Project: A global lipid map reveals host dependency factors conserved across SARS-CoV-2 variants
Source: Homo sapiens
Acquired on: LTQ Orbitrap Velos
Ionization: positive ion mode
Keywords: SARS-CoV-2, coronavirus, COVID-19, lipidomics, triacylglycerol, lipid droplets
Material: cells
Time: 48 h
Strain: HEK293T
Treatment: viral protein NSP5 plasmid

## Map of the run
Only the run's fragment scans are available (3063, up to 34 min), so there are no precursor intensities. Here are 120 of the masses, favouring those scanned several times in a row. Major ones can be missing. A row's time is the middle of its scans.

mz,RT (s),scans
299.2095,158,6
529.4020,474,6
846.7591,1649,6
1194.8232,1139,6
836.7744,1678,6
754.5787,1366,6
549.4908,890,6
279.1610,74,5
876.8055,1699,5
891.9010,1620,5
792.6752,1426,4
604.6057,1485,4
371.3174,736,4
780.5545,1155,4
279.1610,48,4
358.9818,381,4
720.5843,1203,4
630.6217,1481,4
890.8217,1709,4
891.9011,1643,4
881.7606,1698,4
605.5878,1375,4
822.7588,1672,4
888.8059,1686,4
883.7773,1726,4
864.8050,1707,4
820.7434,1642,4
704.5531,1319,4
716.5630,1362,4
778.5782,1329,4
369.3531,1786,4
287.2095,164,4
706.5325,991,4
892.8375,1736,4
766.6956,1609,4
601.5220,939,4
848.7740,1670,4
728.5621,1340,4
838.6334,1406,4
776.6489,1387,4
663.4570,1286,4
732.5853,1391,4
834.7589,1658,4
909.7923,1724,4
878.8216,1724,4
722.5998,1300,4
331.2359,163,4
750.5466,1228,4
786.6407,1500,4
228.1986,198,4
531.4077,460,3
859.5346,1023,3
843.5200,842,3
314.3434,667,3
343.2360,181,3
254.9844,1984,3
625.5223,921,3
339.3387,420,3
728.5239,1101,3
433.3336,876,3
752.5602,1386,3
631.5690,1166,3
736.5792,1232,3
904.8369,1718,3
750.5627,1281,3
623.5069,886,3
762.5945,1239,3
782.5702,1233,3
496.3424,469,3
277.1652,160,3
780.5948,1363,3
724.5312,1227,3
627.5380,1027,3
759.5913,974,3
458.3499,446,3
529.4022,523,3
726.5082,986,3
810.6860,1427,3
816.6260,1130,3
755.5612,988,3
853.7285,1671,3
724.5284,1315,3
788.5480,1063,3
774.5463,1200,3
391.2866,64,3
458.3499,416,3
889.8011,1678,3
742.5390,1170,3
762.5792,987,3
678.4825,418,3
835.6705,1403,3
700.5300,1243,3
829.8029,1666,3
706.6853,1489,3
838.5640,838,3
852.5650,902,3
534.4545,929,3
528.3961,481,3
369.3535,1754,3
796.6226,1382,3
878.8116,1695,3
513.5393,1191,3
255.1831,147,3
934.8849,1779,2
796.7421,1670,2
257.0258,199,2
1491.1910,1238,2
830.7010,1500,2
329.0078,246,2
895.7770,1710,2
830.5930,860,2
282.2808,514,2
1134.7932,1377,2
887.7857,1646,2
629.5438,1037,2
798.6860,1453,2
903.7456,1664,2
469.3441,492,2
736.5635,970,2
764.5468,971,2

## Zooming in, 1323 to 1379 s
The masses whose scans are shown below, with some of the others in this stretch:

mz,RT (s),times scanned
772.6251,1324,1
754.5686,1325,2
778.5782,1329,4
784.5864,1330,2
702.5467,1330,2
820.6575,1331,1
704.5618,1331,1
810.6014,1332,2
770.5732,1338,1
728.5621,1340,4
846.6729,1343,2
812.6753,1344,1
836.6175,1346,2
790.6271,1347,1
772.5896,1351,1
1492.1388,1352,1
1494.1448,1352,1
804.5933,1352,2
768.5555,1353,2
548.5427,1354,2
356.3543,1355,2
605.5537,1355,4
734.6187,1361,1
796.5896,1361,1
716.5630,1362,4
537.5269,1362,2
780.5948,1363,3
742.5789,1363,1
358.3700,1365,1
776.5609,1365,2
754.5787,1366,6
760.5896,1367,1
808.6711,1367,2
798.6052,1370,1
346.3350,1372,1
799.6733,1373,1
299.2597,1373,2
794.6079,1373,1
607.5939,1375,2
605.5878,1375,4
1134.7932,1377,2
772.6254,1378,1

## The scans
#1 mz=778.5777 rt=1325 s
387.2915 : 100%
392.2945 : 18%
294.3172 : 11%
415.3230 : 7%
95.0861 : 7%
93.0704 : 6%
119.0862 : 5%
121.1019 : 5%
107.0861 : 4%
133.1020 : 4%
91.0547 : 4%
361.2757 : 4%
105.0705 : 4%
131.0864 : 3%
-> Composition C45H81NO7P+; not identified further. Class: Glycerophospholipids.
Peaks: 415.3230 = C27H43O3+ | 392.2945 = C20H43NO4P+ | 387.2915 = C25H39O3+ | 361.2757 = C23H37O3+ | 294.3172 = C20H40N+ | 133.1020 = C10H13+ | 121.1019 = C9H13+ | 119.0862 = C9H11+ | 107.0861 = C8H11+ | 95.0861 = C7H11+ | 93.0704 = C7H9+ | 91.0547 = C7H7+

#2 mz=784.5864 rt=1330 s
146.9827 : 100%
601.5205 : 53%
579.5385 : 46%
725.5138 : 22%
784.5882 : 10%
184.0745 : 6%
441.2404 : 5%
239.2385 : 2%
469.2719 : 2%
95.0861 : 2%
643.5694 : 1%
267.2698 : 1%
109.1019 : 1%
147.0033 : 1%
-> Tentative composition C42H84NNaO8P+. Class: Glycerophospholipids.
Peaks: 784.5882 = precursor | 725.5138 = C39H75NaO8P+ (loss of C3H9N) | 579.5385 = C37H71O4+ | 441.2404 = C21H39NaO6P+ | 146.9827 = C2H5NaO4P+

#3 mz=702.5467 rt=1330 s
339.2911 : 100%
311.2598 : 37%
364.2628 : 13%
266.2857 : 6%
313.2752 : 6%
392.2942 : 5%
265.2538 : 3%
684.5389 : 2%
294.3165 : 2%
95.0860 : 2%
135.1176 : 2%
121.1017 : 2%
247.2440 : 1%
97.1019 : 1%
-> Ion C39H77NO7P+, likely [M+H]+ of C39H76NO7P; structure open.
Peaks: 392.2942 = C20H43NO4P+ | 364.2628 = C18H39NO4P+ | 339.2911 = C21H39O3+ | 313.2752 = C19H37O3+ | 311.2598 = C19H35O3+ | 266.2857 = C18H36N+

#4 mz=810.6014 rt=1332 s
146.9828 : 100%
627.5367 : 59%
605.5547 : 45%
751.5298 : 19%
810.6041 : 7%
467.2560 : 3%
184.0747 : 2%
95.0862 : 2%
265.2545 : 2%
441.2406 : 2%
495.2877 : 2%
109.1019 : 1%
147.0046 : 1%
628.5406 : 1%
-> Composition C44H86NNaO8P+; not identified further. A better scan would help confirm this.
Peaks: 810.6041 = precursor | 751.5298 = C41H77NaO8P+ (loss of C3H9N) | 605.5547 = C39H73O4+ | 146.9828 = C2H5NaO4P+

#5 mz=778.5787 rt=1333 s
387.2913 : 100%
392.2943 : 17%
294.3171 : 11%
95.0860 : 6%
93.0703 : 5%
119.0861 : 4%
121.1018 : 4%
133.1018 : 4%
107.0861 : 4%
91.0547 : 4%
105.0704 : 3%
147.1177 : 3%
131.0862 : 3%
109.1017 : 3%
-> Composition C45H81NO7P+; not identified further. Class: Glycerophospholipids.
Peaks: 392.2943 = C20H43NO4P+ | 387.2913 = C25H39O3+ | 294.3171 = C20H40N+ | 133.1018 = C10H13+ | 121.1018 = C9H13+ | 119.0861 = C9H11+ | 95.0860 = C7H11+ | 93.0703 = C7H9+

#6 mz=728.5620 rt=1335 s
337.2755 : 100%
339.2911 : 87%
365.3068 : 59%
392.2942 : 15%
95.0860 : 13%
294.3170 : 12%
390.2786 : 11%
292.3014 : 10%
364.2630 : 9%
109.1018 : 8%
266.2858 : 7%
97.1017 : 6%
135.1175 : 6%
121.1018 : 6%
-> Ion C41H79NO7P+, likely [M+H]+ of C41H78NO7P; structure open. Class: Glycerophospholipids.
Peaks: 392.2942 = C20H43NO4P+ | 390.2786 = C20H41NO4P+ | 365.3068 = C23H41O3+ | 364.2630 = C18H39NO4P+ | 339.2911 = C21H39O3+ | 337.2755 = C21H37O3+ | 294.3170 = C20H40N+ | 292.3014 = C20H38N+ | 266.2858 = C18H36N+ | 135.1175 = C10H15+ | 121.1018 = C9H13+ | 109.1018 = C8H13+ | 97.1017 = C7H13+ | 95.0860 = C7H11+

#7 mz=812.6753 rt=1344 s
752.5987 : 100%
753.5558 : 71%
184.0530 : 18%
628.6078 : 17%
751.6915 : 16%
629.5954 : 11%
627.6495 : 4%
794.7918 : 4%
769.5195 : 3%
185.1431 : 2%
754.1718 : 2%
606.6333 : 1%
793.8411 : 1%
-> A weak lead: SM 42:3;O2, C47H91N2O6P, [M+H]+. The selected precursor is its M+1 isotope peak.

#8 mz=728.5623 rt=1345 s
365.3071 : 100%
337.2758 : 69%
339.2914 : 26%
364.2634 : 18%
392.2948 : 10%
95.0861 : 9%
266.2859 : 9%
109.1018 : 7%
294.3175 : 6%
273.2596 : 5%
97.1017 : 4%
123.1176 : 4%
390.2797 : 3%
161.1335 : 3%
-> Ion C41H79NO7P+, likely [M+H]+ of C41H78NO7P; structure open. Class: Glycerophospholipids.
Peaks: 392.2948 = C20H43NO4P+ | 365.3071 = C23H41O3+ | 364.2634 = C18H39NO4P+ | 339.2914 = C21H39O3+ | 337.2758 = C21H37O3+ | 294.3175 = C20H40N+ | 273.2596 = C20H33+ | 266.2859 = C18H36N+ | 123.1176 = C9H15+ | 109.1018 = C8H13+ | 97.1017 = C7H13+ | 95.0861 = C7H11+

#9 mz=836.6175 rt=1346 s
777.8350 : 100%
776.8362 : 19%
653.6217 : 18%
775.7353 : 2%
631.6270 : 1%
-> Tentative composition C46H88NNaO8P+. A better scan would help confirm this. Some main peaks are unassigned, so the spectrum may be mixed.

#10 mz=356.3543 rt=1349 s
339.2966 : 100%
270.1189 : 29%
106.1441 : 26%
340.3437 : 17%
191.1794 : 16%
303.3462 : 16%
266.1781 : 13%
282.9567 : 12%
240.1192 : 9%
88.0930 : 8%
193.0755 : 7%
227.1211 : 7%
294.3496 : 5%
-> Tentative composition C22H46NO2+. Some main peaks are unassigned, so the spectrum may be mixed.

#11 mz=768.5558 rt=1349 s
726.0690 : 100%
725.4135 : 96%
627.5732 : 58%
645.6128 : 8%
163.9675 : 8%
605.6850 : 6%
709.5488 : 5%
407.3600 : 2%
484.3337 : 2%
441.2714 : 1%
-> Composition C41H80NNaO8P+; not identified further. A better scan would help confirm this. Some main peaks are unassigned, so the spectrum may be mixed.

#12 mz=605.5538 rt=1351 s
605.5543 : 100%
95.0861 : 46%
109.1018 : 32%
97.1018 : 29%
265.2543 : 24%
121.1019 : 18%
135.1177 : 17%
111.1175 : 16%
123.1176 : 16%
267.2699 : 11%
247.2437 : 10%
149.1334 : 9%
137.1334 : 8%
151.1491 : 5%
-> Ion C39H73O4+, likely [M+H-H2O]+ of C39H74O5; structure open. Class: Glycerolipids.
Peaks: 605.5543 = precursor | 267.2699 = C18H35O+ | 265.2543 = C18H33O+ | 247.2437 = C18H31+ | 151.1491 = C11H19+ | 149.1334 = C11H17+ | 137.1334 = C10H17+ | 135.1177 = C10H15+ | 123.1176 = C9H15+ | 121.1019 = C9H13+ | 111.1175 = C8H15+ | 109.1018 = C8H13+ | 97.1018 = C7H13+ | 95.0861 = C7H11+

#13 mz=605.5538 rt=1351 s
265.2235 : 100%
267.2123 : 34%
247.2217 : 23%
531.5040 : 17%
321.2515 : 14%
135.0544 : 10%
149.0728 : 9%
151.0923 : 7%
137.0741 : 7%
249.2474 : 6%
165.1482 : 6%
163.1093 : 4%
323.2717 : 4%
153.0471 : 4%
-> Tentative composition C39H73O4+. Some main peaks are unassigned, so the spectrum may be mixed.

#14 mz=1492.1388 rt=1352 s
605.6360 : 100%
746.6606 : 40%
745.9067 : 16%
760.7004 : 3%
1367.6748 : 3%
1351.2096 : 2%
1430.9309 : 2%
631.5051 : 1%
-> Tentative composition C82H161N2O16P2+. Another ion of the same compound would help confirm this. Some main peaks are unassigned, so the spectrum may be mixed.

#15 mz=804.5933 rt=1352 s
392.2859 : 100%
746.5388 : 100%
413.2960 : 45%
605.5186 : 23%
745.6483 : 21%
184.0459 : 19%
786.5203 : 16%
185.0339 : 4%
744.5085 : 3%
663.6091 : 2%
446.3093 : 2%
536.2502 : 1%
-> Composition C47H83NO7P+; not identified further. A better scan would help confirm this.

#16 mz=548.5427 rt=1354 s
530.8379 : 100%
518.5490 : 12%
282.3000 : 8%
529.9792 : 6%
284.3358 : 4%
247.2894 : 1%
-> Composition C36H70NO2+; not identified further. A better scan would help confirm this. Some main peaks are unassigned, so the spectrum may be mixed.

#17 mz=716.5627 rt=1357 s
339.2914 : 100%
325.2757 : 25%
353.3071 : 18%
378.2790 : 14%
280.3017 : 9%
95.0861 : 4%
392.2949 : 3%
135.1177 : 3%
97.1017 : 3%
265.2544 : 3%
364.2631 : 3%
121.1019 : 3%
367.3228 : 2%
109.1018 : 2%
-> Ion C40H79NO7P+, likely [M+H]+ of C40H78NO7P; structure open.
Peaks: 378.2790 = C19H41NO4P+ | 353.3071 = C22H41O3+ | 339.2914 = C21H39O3+ | 325.2757 = C20H37O3+ | 280.3017 = C19H38N+

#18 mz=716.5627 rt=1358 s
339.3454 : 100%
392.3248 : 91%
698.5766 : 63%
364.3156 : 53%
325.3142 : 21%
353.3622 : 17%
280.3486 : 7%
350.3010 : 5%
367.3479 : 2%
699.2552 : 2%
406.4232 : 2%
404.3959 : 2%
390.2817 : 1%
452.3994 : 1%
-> Tentative composition C40H79NO7P+. A better scan would help confirm this. Some main peaks are unassigned, so the spectrum may be mixed.

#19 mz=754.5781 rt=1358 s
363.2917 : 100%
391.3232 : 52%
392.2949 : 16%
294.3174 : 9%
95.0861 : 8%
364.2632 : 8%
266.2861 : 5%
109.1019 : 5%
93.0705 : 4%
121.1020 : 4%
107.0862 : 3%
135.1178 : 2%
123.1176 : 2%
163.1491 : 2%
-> Composition C43H81NO7P+; not identified further. Class: Glycerophospholipids.
Peaks: 392.2949 = C20H43NO4P+ | 391.3232 = C25H43O3+ | 364.2632 = C18H39NO4P+ | 363.2917 = C23H39O3+ | 294.3174 = C20H40N+ | 266.2861 = C18H36N+ | 109.1019 = C8H13+ | 95.0861 = C7H11+

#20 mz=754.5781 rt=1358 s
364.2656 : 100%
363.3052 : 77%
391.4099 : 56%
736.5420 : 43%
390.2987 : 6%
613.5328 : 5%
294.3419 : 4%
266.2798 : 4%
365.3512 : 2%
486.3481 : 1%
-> Ion C43H81NO7P+, likely [M+H-H2O]+ of C43H82NO8P; structure open. Class: Glycerophospholipids.
Peaks: 736.5420 = C43H77O7P+• | 364.2656 = C25H34NO+ | 363.3052 = C20H44O3P+

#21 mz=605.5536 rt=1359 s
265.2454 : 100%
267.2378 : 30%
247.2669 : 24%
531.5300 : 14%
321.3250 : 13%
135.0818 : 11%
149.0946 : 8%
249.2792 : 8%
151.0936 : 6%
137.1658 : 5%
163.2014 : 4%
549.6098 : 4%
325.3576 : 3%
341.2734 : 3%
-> Tentative composition C39H73O4+. A better scan would help confirm this. Some main peaks are unassigned, so the spectrum may be mixed.

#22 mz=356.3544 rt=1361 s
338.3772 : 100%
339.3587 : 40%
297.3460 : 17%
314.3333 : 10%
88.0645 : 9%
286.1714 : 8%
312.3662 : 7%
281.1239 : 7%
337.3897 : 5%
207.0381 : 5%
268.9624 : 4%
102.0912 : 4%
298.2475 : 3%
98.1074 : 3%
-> Tentative composition C22H46NO2+. Some main peaks are unassigned, so the spectrum may be mixed.

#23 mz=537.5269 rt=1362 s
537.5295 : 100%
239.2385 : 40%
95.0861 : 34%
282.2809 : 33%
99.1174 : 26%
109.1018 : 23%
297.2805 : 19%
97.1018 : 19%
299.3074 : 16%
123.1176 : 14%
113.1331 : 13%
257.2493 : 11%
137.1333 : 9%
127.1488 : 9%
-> By mass alone: 137.1333 C10H17+, 127.1488 C9H19+, 123.1176 C9H15+, 113.1331 C8H17+, 109.1018 C8H13+, 99.1174 C7H15+, 97.1018 C7H13+, 95.0861 C7H11+.

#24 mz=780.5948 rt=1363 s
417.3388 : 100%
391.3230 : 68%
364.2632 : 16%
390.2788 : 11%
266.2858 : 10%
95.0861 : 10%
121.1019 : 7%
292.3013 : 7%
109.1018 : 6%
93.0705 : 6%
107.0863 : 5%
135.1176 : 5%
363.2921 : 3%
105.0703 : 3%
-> Composition C45H83NO7P+; not identified further. Class: Glycerophospholipids.
Peaks: 417.3388 = C27H45O3+ | 391.3230 = C25H43O3+ | 390.2788 = C20H41NO4P+ | 364.2632 = C18H39NO4P+ | 292.3013 = C20H38N+ | 266.2858 = C18H36N+ | 135.1176 = C10H15+ | 121.1019 = C9H13+ | 109.1018 = C8H13+ | 107.0863 = C8H11+ | 95.0861 = C7H11+ | 93.0705 = C7H9+

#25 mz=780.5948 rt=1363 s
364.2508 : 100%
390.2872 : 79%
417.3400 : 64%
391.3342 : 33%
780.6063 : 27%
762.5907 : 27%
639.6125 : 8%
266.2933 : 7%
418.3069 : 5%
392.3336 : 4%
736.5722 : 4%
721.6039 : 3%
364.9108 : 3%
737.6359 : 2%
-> Composition C45H83NO7P+; not identified further. Class: Glycerophospholipids.
Peaks: 639.6125 = C44H79O2+ (loss of CH4NO5P) | 417.3400 = C27H45O3+ | 364.2508 = C21H34NO4+

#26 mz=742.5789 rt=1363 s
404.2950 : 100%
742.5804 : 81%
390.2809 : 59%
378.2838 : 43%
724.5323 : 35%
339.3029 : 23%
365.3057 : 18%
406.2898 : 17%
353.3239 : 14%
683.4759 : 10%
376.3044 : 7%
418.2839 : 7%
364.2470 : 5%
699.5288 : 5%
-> Tentative composition C42H81NO7P+. Class: Glycerophospholipids.
Peaks: 742.5804 = precursor | 404.2950 = C21H43NO4P+ | 390.2809 = C27H36NO+

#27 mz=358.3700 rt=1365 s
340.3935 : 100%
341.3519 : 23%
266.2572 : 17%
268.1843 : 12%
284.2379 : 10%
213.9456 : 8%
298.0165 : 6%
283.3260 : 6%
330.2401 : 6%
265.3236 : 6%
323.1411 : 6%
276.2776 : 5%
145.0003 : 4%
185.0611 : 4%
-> Tentative composition C22H48NO2+. Some main peaks are unassigned, so the spectrum may be mixed.

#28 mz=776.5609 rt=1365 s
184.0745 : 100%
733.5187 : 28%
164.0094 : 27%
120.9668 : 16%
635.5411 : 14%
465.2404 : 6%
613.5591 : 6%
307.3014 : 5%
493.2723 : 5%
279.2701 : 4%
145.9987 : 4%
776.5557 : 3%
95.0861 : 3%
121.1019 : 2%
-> Tentative composition C43H80NNaO7P+.
Peaks: 776.5557 = precursor | 733.5187 = C41H75NaO7P+ (loss of C2H5N) | 635.5411 = C41H72NaO3+ (loss of C2H8NO4P) | 613.5591 = C41H73O3+ (loss of C2H7NNaO4P) | 493.2723 = C25H43NaO6P+ | 465.2404 = C23H39NaO6P+ | 307.3014 = C21H39O+ | 279.2701 = C19H35O+ | 164.0094 = C2H8NNaO4P+

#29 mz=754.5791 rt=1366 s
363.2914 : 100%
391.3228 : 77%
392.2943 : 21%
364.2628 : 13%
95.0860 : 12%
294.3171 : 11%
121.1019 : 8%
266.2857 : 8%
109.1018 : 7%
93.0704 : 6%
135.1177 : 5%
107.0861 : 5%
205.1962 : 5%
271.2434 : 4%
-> Composition C43H81NO7P+; not identified further. Class: Glycerophospholipids.
Peaks: 392.2943 = C20H43NO4P+ | 391.3228 = C25H43O3+ | 364.2628 = C18H39NO4P+ | 363.2914 = C23H39O3+ | 294.3171 = C20H40N+ | 271.2434 = C20H31+ | 266.2857 = C18H36N+ | 205.1962 = C15H25+ | 135.1177 = C10H15+ | 121.1019 = C9H13+ | 109.1018 = C8H13+ | 107.0861 = C8H11+ | 95.0860 = C7H11+ | 93.0704 = C7H9+

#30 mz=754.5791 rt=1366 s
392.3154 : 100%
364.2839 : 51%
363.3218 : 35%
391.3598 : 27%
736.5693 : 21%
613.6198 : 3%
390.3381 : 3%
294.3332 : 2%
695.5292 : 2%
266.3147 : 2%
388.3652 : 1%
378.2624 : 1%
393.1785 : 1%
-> Tentative composition C43H81NO7P+. A better scan would help confirm this.

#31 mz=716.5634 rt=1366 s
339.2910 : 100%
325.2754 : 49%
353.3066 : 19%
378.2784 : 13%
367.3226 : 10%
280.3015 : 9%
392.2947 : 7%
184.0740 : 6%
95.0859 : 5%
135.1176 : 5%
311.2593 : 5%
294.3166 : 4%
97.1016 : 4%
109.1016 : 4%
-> Ion C40H79NO7P+, likely [M+H]+ of C40H78NO7P; structure open.
Peaks: 392.2947 = C20H43NO4P+ | 378.2784 = C19H41NO4P+ | 367.3226 = C23H43O3+ | 353.3066 = C22H41O3+ | 339.2910 = C21H39O3+ | 325.2754 = C20H37O3+ | 311.2593 = C19H35O3+ | 294.3166 = C20H40N+ | 280.3015 = C19H38N+ | 184.0740 = C5H15NO4P+ | 135.1176 = C10H15+ | 97.1016 = C7H13+ | 95.0859 = C7H11+

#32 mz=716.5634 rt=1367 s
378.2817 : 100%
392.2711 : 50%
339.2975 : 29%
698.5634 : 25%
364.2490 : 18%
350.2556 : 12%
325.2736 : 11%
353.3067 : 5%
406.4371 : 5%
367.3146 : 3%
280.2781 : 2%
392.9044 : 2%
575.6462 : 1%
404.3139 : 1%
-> Ion C40H79NO7P+, likely [M+H]+ of C40H78NO7P; structure open.
Peaks: 378.2817 = C26H36NO+ | 364.2490 = C21H34NO4+ | 353.3067 = C22H41O3+

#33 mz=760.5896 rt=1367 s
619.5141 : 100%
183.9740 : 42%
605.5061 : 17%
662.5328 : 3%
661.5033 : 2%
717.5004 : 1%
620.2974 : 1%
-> Tentative composition C42H83NO8P+. A better scan would help confirm this.

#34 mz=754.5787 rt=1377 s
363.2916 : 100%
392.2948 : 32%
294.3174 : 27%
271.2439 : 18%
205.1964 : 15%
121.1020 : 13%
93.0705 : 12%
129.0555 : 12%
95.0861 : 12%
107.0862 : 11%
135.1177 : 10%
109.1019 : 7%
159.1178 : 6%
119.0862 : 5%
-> Composition C43H81NO7P+; not identified further. Class: Glycerophospholipids.
Peaks: 392.2948 = C20H43NO4P+ | 363.2916 = C23H39O3+ | 294.3174 = C20H40N+ | 271.2439 = C20H31+ | 205.1964 = C15H25+ | 159.1178 = C12H15+ | 135.1177 = C10H15+ | 129.0555 = C6H9O3+ | 121.1020 = C9H13+ | 119.0862 = C9H11+ | 109.1019 = C8H13+ | 107.0862 = C8H11+ | 95.0861 = C7H11+ | 93.0705 = C7H9+

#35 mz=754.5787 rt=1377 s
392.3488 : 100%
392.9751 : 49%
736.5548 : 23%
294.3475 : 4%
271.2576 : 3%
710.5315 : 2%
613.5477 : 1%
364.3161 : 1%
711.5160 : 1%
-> Composition C43H81NO7P+; not identified further. A better scan would help confirm this.

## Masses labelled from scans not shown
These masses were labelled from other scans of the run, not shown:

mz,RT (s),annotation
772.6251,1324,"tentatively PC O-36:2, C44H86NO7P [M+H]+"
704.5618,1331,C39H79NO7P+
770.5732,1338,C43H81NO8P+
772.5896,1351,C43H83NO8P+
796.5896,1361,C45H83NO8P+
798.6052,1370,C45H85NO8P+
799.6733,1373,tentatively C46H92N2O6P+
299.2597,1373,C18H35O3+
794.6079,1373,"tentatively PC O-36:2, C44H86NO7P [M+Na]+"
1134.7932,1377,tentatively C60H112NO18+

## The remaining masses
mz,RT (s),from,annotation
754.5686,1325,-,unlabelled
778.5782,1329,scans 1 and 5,C45H81NO7P+
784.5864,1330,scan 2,tentatively C42H84NNaO8P+
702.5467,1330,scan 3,probably C39H76NO7P [M+H]+
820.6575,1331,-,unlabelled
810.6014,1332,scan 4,probably C44H86NNaO8P+
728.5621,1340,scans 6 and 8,probably C41H78NO7P [M+H]+
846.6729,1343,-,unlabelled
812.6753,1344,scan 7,perhaps an isotope peak of C47H92N2O6P+
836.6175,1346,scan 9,tentatively C46H88NNaO8P+ (the spectrum may be mixed)
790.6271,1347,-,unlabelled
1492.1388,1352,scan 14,tentatively C82H161N2O16P2+ (the spectrum may be mixed)
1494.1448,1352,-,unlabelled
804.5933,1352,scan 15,probably C47H83NO7P+
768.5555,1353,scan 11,probably C41H80NNaO8P+ (the spectrum may be mixed)
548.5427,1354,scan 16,probably C36H70NO2+ (the spectrum may be mixed)
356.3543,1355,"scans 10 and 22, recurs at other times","tentatively C22H46NO2+ (the spectrum may be mixed) (perhaps background, or a peak's tail)"
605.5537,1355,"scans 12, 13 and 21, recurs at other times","probably C39H74O5 [M+H-H2O]+ (perhaps background, or a peak's tail)"
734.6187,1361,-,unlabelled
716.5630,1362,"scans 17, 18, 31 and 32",probably C40H78NO7P [M+H]+
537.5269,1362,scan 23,unlabelled
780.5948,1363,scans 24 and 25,C45H83NO7P+
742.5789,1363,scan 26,tentatively C42H81NO7P+
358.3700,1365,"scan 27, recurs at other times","tentatively C22H48NO2+ (the spectrum may be mixed) (perhaps background, or a peak's tail)"
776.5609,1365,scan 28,tentatively C43H80NNaO7P+
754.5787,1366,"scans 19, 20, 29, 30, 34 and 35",probably C43H82NO8P [M+H-H2O]+
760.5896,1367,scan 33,tentatively C42H83NO8P+
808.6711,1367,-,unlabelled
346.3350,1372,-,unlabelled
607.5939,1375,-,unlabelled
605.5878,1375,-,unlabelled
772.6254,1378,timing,probably [M+H]+ of the molecule that gives 794.6079 (tentatively PC O-36:2)

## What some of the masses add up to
- At 1373 s, 2 masses probably come from one molecule, tentatively PC O-36:2 (C44H86NO7P): 794.6079 [M+Na]+ and 772.6254 [M+H]+.